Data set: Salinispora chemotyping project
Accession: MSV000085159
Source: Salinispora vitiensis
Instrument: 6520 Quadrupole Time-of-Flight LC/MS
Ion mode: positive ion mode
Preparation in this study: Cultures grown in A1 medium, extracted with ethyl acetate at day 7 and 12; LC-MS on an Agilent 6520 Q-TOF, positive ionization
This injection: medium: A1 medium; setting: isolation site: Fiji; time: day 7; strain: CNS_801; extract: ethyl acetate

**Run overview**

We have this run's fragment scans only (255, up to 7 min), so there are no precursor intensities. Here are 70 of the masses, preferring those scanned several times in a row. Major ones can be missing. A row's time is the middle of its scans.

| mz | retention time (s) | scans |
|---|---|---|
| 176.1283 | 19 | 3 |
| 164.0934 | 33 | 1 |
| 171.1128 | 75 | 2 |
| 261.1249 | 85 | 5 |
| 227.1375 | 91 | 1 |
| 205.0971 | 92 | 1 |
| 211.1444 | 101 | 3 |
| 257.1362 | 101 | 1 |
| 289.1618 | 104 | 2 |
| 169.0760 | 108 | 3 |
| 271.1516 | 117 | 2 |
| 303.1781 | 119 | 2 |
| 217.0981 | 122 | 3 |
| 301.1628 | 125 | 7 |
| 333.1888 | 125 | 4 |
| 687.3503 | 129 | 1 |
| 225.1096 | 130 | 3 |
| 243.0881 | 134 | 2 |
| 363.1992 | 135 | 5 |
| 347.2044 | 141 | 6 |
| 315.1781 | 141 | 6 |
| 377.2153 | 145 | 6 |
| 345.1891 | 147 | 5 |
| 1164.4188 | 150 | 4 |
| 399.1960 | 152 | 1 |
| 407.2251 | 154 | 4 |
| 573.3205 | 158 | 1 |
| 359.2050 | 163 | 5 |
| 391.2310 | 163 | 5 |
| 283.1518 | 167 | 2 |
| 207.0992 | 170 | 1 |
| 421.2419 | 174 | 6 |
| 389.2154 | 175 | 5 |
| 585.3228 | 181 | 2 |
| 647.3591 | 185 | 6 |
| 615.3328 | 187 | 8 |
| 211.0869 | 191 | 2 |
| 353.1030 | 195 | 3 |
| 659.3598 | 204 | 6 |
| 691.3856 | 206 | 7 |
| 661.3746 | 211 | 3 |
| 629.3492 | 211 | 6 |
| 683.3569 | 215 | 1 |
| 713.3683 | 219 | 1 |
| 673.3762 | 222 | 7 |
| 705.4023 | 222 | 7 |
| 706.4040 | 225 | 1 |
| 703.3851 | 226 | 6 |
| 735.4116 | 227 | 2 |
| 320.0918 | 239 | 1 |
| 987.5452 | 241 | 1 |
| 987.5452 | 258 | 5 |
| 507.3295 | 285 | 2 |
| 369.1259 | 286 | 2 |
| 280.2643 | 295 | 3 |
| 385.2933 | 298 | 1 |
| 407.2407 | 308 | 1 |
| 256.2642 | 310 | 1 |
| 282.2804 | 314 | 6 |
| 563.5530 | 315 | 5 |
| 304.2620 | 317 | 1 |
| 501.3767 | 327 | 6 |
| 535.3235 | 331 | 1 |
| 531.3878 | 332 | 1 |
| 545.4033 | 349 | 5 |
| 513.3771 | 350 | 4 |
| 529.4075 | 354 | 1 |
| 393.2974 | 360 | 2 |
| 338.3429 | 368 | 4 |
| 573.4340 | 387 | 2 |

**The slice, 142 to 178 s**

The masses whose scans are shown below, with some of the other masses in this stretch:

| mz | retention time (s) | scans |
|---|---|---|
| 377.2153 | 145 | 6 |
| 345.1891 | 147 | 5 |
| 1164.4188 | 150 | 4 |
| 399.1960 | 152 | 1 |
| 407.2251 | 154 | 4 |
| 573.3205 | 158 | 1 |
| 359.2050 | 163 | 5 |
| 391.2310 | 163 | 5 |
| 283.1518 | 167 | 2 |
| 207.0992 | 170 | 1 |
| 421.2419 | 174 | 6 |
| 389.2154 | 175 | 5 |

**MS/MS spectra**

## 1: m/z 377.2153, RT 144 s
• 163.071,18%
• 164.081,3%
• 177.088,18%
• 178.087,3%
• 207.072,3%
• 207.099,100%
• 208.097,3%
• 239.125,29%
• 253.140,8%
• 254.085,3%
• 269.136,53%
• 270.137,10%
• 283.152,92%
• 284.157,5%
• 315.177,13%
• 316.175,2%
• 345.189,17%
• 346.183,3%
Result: Likely COCN(CO)c1nc(N(COC)COC)nc(N(COC)COC)n1 (C14H28N6O6, [M+H]+). Class: Organonitrogen compounds.
Annotated peaks:
  345.189 C13H25N6O5+ loss of CH4O
  315.177 C12H23N6O4+ loss of C2H6O2
  283.152 C11H19N6O3+
  269.136 C12H19N3O4+•
  253.140 C9H21N2O6+
  239.125 C8H19N2O6+
  207.099 C8H11N6O+
Structure candidates for C14H28N6O6 [M+H]+, most likely first:
  COCN(CO)c1nc(N(COC)COC)nc(N(COC)COC)n1 (78%)
  COCN(COC)c1nc(N(COC)COC)nc(N(COC)OC)n1 (5%)
  none of these (17%)

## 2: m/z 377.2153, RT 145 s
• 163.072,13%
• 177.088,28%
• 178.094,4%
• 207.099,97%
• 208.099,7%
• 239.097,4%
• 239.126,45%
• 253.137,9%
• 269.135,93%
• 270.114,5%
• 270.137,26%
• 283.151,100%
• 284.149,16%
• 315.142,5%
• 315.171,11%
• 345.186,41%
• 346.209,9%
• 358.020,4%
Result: Likely COCN(CO)c1nc(N(COC)COC)nc(N(COC)COC)n1 (C14H28N6O6, [M+H]+). Class: Organonitrogen compounds.
Annotated peaks:
  345.186 C13H25N6O5+ loss of CH4O
  284.149 C12H20N4O4+•
  283.151 C11H19N6O3+
  269.135 C12H19N3O4+•
  239.097 C6H15N4O6+
  207.099 C8H11N6O+
  163.072 C6H7N6+
Structure candidates for C14H28N6O6 [M+H]+, most likely first:
  COCN(CO)c1nc(N(COC)COC)nc(N(COC)COC)n1 (77%)
  COCN(COC)c1nc(N(COC)COC)nc(N(COC)OC)n1 (5%)
  none of these (18%)

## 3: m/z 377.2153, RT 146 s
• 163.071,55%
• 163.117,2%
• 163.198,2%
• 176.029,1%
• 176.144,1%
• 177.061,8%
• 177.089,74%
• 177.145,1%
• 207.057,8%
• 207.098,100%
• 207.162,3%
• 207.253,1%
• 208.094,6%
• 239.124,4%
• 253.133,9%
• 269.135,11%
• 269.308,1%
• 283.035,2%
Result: Level 3: C14H28N6O6 | [M+H]+ | COCN(CO)c1nc(N(COC)COC)nc(N(COC)COC)n1 or isomer.
Annotated peaks:
  269.135 C12H19N3O4+•
  239.124 C8H19N2O6+
  177.089 C7H9N6+

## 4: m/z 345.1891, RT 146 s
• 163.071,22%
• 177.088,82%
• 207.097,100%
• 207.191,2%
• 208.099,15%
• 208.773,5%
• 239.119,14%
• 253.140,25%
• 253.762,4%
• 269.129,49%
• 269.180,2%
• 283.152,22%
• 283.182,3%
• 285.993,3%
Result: Ion formula probably C13H25N6O5+. Another ion of the same compound would help confirm this.
Annotated peaks:
  283.152 C11H19N6O3+ loss of C2H6O2
  253.140 C10H17N6O2+ loss of C3H8O3
  207.097 C7H15N2O5+

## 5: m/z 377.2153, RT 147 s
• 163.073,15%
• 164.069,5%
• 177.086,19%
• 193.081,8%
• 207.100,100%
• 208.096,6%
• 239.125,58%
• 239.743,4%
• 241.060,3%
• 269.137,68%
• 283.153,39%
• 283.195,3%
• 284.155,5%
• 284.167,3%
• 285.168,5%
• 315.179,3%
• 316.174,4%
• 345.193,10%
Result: Likely COCN(CO)c1nc(N(COC)COC)nc(N(COC)COC)n1 (C14H28N6O6, [M+H]+). Class: Organonitrogen compounds.
Annotated peaks:
  283.153 C13H21N3O4+•
  269.137 C12H19N3O4+•
  239.125 C11H17N3O3+•
  208.096 C11H14NO3+
  207.100 C8H11N6O+
  193.081 C6H13N2O5+
  177.086 C6H13N2O4+
  164.069 C9H10NO2+
  163.073 C6H7N6+
Structure candidates for C14H28N6O6 [M+H]+, most likely first:
  COCN(CO)c1nc(N(COC)COC)nc(N(COC)COC)n1 (76%)
  COCN(COC)c1nc(N(COC)COC)nc(N(COC)OC)n1 (5%)
  none of these (19%)

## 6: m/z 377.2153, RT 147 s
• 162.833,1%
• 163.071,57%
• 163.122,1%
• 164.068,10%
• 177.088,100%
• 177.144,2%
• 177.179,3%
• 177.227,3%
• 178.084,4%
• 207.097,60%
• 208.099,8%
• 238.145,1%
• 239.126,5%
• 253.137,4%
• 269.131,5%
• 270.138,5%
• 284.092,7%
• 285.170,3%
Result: C14H28N6O6, [M+H]+: COCN(CO)c1nc(N(COC)COC)nc(N(COC)COC)n1 or an isomer (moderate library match).

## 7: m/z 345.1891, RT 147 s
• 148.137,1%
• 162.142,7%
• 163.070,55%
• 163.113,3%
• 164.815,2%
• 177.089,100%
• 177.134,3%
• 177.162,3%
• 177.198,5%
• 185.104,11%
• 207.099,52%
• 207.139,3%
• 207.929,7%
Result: Ion formula probably C13H25N6O5+. Another ion of the same compound would help confirm this.
Annotated peaks:
  207.099 C10H13N3O2+•
  177.089 C7H9N6+

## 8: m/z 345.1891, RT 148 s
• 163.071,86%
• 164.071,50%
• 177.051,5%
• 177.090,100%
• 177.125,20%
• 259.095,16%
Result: Ion formula probably C13H25N6O5+. Another ion of the same compound would help confirm this.
Annotated peaks:
  177.125 C10H15N3+•
  164.071 C9H10NO2+
  163.071 C5H11N2O4+

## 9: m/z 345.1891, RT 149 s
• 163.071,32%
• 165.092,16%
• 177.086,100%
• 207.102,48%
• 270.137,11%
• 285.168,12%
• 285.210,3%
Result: Mass differences fit C2H4O2 to 285.168. No formula scored well. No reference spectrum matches.

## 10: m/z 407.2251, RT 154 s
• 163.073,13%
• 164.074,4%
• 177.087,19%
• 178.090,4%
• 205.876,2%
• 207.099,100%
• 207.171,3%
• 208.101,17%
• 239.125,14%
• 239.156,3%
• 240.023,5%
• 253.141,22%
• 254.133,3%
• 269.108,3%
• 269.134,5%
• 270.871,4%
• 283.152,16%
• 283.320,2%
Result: C15H31N6O7+; most likely C15H30N6O7 as [M+H]+. No structure assigned.
Annotated peaks:
  283.152 C13H21N3O4+•
  269.134 C9H21N2O7+
  253.141 C12H19N3O3+•
  239.125 C11H17N3O3+•
  207.099 C8H11N6O+
Structure candidates for C15H30N6O7 [M+H]+, most likely first:
  COCOCN(COC)c1nc(N(CO)COC)nc(N(COC)COC)n1 (49%)
  none of these (51%)

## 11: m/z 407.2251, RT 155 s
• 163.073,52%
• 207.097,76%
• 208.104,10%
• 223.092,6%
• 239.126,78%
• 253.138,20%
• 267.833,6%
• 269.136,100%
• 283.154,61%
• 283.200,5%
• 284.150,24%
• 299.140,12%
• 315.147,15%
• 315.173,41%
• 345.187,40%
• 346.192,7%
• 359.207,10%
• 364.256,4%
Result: Ion formula probably C15H31N6O7+.
Annotated peaks:
  345.187 C13H25N6O5+ loss of C2H6O2
  283.154 C13H21N3O4+•
  253.138 C9H21N2O6+
  208.104 C5H14N5O4+
  163.073 C6H7N6+
Structure candidates for C15H30N6O7 [M+H]+, most likely first:
  COCOCN(COC)c1nc(N(CO)COC)nc(N(COC)COC)n1 (26%)
  none of these (74%)

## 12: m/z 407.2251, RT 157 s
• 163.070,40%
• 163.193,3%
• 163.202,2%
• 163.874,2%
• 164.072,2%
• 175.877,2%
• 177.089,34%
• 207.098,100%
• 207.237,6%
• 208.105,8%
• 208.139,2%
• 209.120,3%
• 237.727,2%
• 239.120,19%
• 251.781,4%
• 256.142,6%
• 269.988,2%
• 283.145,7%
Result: C15H31N6O7+; most likely C15H30N6O7 as [M+H]+. No structure assigned.
Annotated peaks:
  208.105 C5H14N5O4+
Structure candidates for C15H30N6O7 [M+H]+, most likely first:
  COCOCN(COC)c1nc(N(CO)COC)nc(N(COC)COC)n1 (49%)
  none of these (51%)

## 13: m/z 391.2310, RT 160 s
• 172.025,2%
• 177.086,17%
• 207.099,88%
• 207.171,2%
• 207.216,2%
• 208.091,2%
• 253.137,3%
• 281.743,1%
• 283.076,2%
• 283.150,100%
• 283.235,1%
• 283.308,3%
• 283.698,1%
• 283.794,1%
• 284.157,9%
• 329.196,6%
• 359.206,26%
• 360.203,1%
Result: [M+H]+ of Hexa(methoxymethyl)melamine (C15H30N6O6); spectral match. COCN(COC)c1nc(N(COC)COC)nc(N(COC)COC)n1.
Annotated peaks:
  359.206 C14H27N6O5+ loss of CH4O
  283.150 C13H21N3O4+•
  207.099 C8H11N6O+
  177.086 C6H13N2O4+

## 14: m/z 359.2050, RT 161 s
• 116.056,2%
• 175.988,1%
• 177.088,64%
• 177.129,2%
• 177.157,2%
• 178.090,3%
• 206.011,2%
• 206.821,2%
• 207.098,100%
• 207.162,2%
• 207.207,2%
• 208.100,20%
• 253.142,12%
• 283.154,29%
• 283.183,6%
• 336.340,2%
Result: Ion formula C14H27N6O5+; adduct and structure open. Class: Organonitrogen compounds.
Annotated peaks:
  283.154 C13H21N3O4+•
  207.098 C7H15N2O5+
  177.088 C7H9N6+

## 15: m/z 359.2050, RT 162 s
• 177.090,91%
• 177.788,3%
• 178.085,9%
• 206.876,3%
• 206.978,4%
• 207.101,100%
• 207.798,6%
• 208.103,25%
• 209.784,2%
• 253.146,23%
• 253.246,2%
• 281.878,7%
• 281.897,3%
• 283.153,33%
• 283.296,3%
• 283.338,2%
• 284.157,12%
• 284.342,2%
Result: Ion formula C14H27N6O5+; adduct and structure open. Class: Organonitrogen compounds.
Annotated peaks:
  178.085 C10H12NO2+

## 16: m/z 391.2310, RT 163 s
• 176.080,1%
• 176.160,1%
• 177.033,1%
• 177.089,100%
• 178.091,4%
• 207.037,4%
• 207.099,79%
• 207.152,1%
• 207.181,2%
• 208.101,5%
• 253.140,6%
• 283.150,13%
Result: C15H30N6O6, seen as [M+H]+; assigned to Hexa(methoxymethyl)melamine, COCN(COC)c1nc(N(COC)COC)nc(N(COC)COC)n1. Class: Organonitrogen compounds.
Annotated peaks:
  253.140 C9H21N2O6+
  177.089 C7H9N6+
Structure candidates for C15H30N6O6 [M+H]+, most likely first:
  Hexa(methoxymethyl)melamine, COCN(COC)c1nc(N(COC)COC)nc(N(COC)COC)n1 (93%)
  none of these (7%)

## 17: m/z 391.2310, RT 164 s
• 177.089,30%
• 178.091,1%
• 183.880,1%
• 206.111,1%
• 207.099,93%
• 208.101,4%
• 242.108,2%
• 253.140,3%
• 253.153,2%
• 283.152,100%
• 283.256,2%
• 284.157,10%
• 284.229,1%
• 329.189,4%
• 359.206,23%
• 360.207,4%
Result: [M+H]+, C15H30N6O6, COCN(COC)c1nc(N(COC)COC)nc(N(COC)COC)n1, Hexa(methoxymethyl)melamine [level 2]. Compound class: Organic nitrogen compounds > Organonitrogen compounds.
Annotated peaks:
  359.206 C14H27N6O5+ loss of CH4O
  283.152 C13H21N3O4+•
  253.140 C9H21N2O6+
  207.099 C8H11N6O+
  177.089 C7H9N6+

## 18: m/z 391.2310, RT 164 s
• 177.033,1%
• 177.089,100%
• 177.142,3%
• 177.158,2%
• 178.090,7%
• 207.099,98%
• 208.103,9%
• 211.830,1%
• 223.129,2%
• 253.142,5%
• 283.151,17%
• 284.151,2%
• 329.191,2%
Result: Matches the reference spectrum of Hexa(methoxymethyl)melamine. Formula C15H30N6O6, ion [M+H]+, structure COCN(COC)c1nc(N(COC)COC)nc(N(COC)COC)n1.
Annotated peaks:
  329.191 C13H25N6O4+ loss of C2H6O2
  283.151 C13H21N3O4+•
  207.099 C8H11N6O+
  177.089 C7H9N6+

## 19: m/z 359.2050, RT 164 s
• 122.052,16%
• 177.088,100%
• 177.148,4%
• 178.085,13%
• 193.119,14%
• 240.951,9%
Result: Ion formula C14H27N6O5+; adduct and structure open. Class: Organonitrogen compounds. This scan alone may not settle the call.
Annotated peaks:
  177.088 C7H9N6+

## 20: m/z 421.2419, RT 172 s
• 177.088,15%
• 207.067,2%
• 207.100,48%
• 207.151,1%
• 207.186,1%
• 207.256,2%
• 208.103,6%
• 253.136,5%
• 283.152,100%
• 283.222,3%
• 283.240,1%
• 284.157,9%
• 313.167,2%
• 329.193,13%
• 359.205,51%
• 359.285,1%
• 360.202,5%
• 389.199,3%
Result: Likely COCOCN(COC)c1nc(N(COC)COC)nc(N(COC)COC)n1 (C16H32N6O7, [M+H]+).
Annotated peaks:
  359.205 C14H27N6O5+ (*CN(COC)c1nc(N(COC)COC)nc(N(COC)COC)n1)
  329.193 C13H25N6O4+ loss of C3H8O3
  207.100 C12H15O3+
  177.088 C7H9N6+
Structure candidates for C16H32N6O7 [M+H]+, most likely first:
  COCOCN(COC)c1nc(N(COC)COC)nc(N(COC)COC)n1 (74%)
  none of these (26%)

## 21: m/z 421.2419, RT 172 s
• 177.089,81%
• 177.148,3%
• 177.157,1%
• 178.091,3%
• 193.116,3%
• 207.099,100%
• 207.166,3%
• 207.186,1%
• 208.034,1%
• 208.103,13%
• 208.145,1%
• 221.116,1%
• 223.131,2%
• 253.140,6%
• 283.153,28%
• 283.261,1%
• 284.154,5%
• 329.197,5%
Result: Likely COCOCN(COC)c1nc(N(COC)COC)nc(N(COC)COC)n1 (C16H32N6O7, [M+H]+). Class: Organonitrogen compounds.
Annotated peaks:
  253.140 C9H21N2O6+
  207.099 C8H11N6O+
  177.089 C7H9N6+
Structure candidates for C16H32N6O7 [M+H]+, most likely first:
  COCOCN(COC)c1nc(N(COC)COC)nc(N(COC)COC)n1 (76%)
  none of these (24%)

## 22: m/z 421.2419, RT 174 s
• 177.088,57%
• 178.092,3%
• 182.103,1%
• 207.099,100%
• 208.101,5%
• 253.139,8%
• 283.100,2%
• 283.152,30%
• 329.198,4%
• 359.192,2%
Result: Likely COCOCN(COC)c1nc(N(COC)COC)nc(N(COC)COC)n1 (C16H32N6O7, [M+H]+).
Annotated peaks:
  253.139 C9H21N2O6+
  207.099 C8H11N6O+
  177.088 C7H9N6+
Structure candidates for C16H32N6O7 [M+H]+, most likely first:
  COCOCN(COC)c1nc(N(COC)COC)nc(N(COC)COC)n1 (76%)
  none of these (24%)

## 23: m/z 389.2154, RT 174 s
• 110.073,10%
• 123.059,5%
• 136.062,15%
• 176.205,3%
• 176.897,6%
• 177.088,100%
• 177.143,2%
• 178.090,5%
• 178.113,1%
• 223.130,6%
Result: C15H29N6O6+; most likely C15H28N6O6 as [M+H]+. No structure assigned. This scan alone may not settle the call.
Annotated peaks:
  177.088 C7H9N6+
  136.062 C5H6N5+
Structure candidates for C15H28N6O6 [M+H]+, most likely first:
  COCN(COC)c1nc(N(COC)COC)nc(N2COC(C)OC2)n1 (7%)
  COCN(CC=O)c1nc(N(COC)COC)nc(N(COC)COC)n1 (5%)
  none of these (88%)

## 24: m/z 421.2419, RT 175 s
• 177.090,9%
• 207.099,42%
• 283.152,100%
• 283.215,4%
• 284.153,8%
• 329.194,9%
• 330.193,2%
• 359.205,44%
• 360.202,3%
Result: Likely COCOCN(COC)c1nc(N(COC)COC)nc(N(COC)COC)n1 (C16H32N6O7, [M+H]+).
Annotated peaks:
  359.205 C14H27N6O5+ (*CN(COC)c1nc(N(COC)COC)nc(N(COC)COC)n1)
  329.194 C13H25N6O4+ loss of C3H8O3
  207.099 C8H11N6O+
Structure candidates for C16H32N6O7 [M+H]+, most likely first:
  COCOCN(COC)c1nc(N(COC)COC)nc(N(COC)COC)n1 (74%)
  none of these (26%)

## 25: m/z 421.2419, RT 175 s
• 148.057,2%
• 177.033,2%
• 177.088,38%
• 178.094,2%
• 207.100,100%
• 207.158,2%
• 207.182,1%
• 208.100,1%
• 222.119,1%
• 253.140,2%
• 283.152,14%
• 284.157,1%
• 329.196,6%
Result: Likely COCOCN(COC)c1nc(N(COC)COC)nc(N(COC)COC)n1 (C16H32N6O7, [M+H]+). Class: Organonitrogen compounds.
Structure candidates for C16H32N6O7 [M+H]+, most likely first:
  COCOCN(COC)c1nc(N(COC)COC)nc(N(COC)COC)n1 (75%)
  none of these (25%)

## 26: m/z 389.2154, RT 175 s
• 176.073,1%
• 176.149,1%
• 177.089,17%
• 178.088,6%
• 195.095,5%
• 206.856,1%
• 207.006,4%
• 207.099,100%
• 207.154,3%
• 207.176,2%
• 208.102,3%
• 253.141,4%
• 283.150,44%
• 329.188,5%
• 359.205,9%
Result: C15H29N6O6+; most likely C15H28N6O6 as [M+H]+. No structure assigned.
Annotated peaks:
  359.205 C14H27N6O5+ loss of CH2O
  283.150 C11H19N6O3+
  253.141 C10H17N6O2+
  207.099 C8H11N6O+
Structure candidates for C15H28N6O6 [M+H]+, most likely first:
  COCN(COC)c1nc(N(COC)COC)nc(N2COC(C)OC2)n1 (9%)
  COCN(CC=O)c1nc(N(COC)COC)nc(N(COC)COC)n1 (6%)
  none of these (85%)

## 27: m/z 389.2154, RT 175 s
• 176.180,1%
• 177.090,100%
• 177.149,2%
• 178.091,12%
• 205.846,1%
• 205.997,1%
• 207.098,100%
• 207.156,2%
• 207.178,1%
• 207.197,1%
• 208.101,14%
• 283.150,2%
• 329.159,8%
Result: C15H29N6O6+; most likely C15H28N6O6 as [M+H]+. No structure assigned.
Annotated peaks:
  177.090 C11H13O2+
Structure candidates for C15H28N6O6 [M+H]+, most likely first:
  COCN(COC)c1nc(N(COC)COC)nc(N2COC(C)OC2)n1 (10%)
  COCN(COC)c1nc(N(COC)COC)nc(N(COC)C(C)=O)n1 (in silico) (3%)
  none of these (87%)

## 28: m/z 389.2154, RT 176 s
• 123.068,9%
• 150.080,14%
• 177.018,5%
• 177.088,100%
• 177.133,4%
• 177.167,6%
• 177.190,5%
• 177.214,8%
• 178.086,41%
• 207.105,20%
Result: C15H29N6O6+; most likely C15H28N6O6 as [M+H]+. No structure assigned. This scan alone may not settle the call.
Annotated peaks:
  178.086 C10H12NO2+
  177.088 C7H9N6+
  177.018 C9H5O4+
Structure candidates for C15H28N6O6 [M+H]+, most likely first:
  COCN(COC)c1nc(N(COC)COC)nc(N2COC(C)OC2)n1 (9%)
  COCN(COC)c1nc(N(COC)COC)nc(N(COC)C(C)=O)n1 (in silico) (3%)
  none of these (88%)

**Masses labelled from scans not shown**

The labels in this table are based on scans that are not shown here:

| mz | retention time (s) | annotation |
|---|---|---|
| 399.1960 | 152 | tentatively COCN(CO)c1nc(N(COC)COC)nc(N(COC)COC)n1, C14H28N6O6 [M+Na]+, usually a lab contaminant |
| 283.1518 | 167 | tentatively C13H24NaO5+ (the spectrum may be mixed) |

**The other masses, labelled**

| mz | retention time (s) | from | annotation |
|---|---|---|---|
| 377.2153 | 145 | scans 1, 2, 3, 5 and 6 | likely COCN(CO)c1nc(N(COC)COC)nc(N(COC)COC)n1, C14H28N6O6 [M+H]+, usually a lab contaminant |
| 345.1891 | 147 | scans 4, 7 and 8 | tentatively C13H25N6O5+ |
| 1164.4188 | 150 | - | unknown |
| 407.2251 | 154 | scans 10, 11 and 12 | probably C15H30N6O7 [M+H]+ |
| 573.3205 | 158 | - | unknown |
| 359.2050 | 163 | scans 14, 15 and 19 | C14H27N6O5+ |
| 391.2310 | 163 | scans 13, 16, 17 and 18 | putatively Hexa(methoxymethyl)melamine, C15H30N6O6 [M+H]+, usually a lab contaminant |
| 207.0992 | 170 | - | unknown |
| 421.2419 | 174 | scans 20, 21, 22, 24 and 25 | likely COCOCN(COC)c1nc(N(COC)COC)nc(N(COC)COC)n1, C16H32N6O7 [M+H]+, usually a lab contaminant |
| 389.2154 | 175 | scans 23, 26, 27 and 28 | probably C15H28N6O6 [M+H]+ |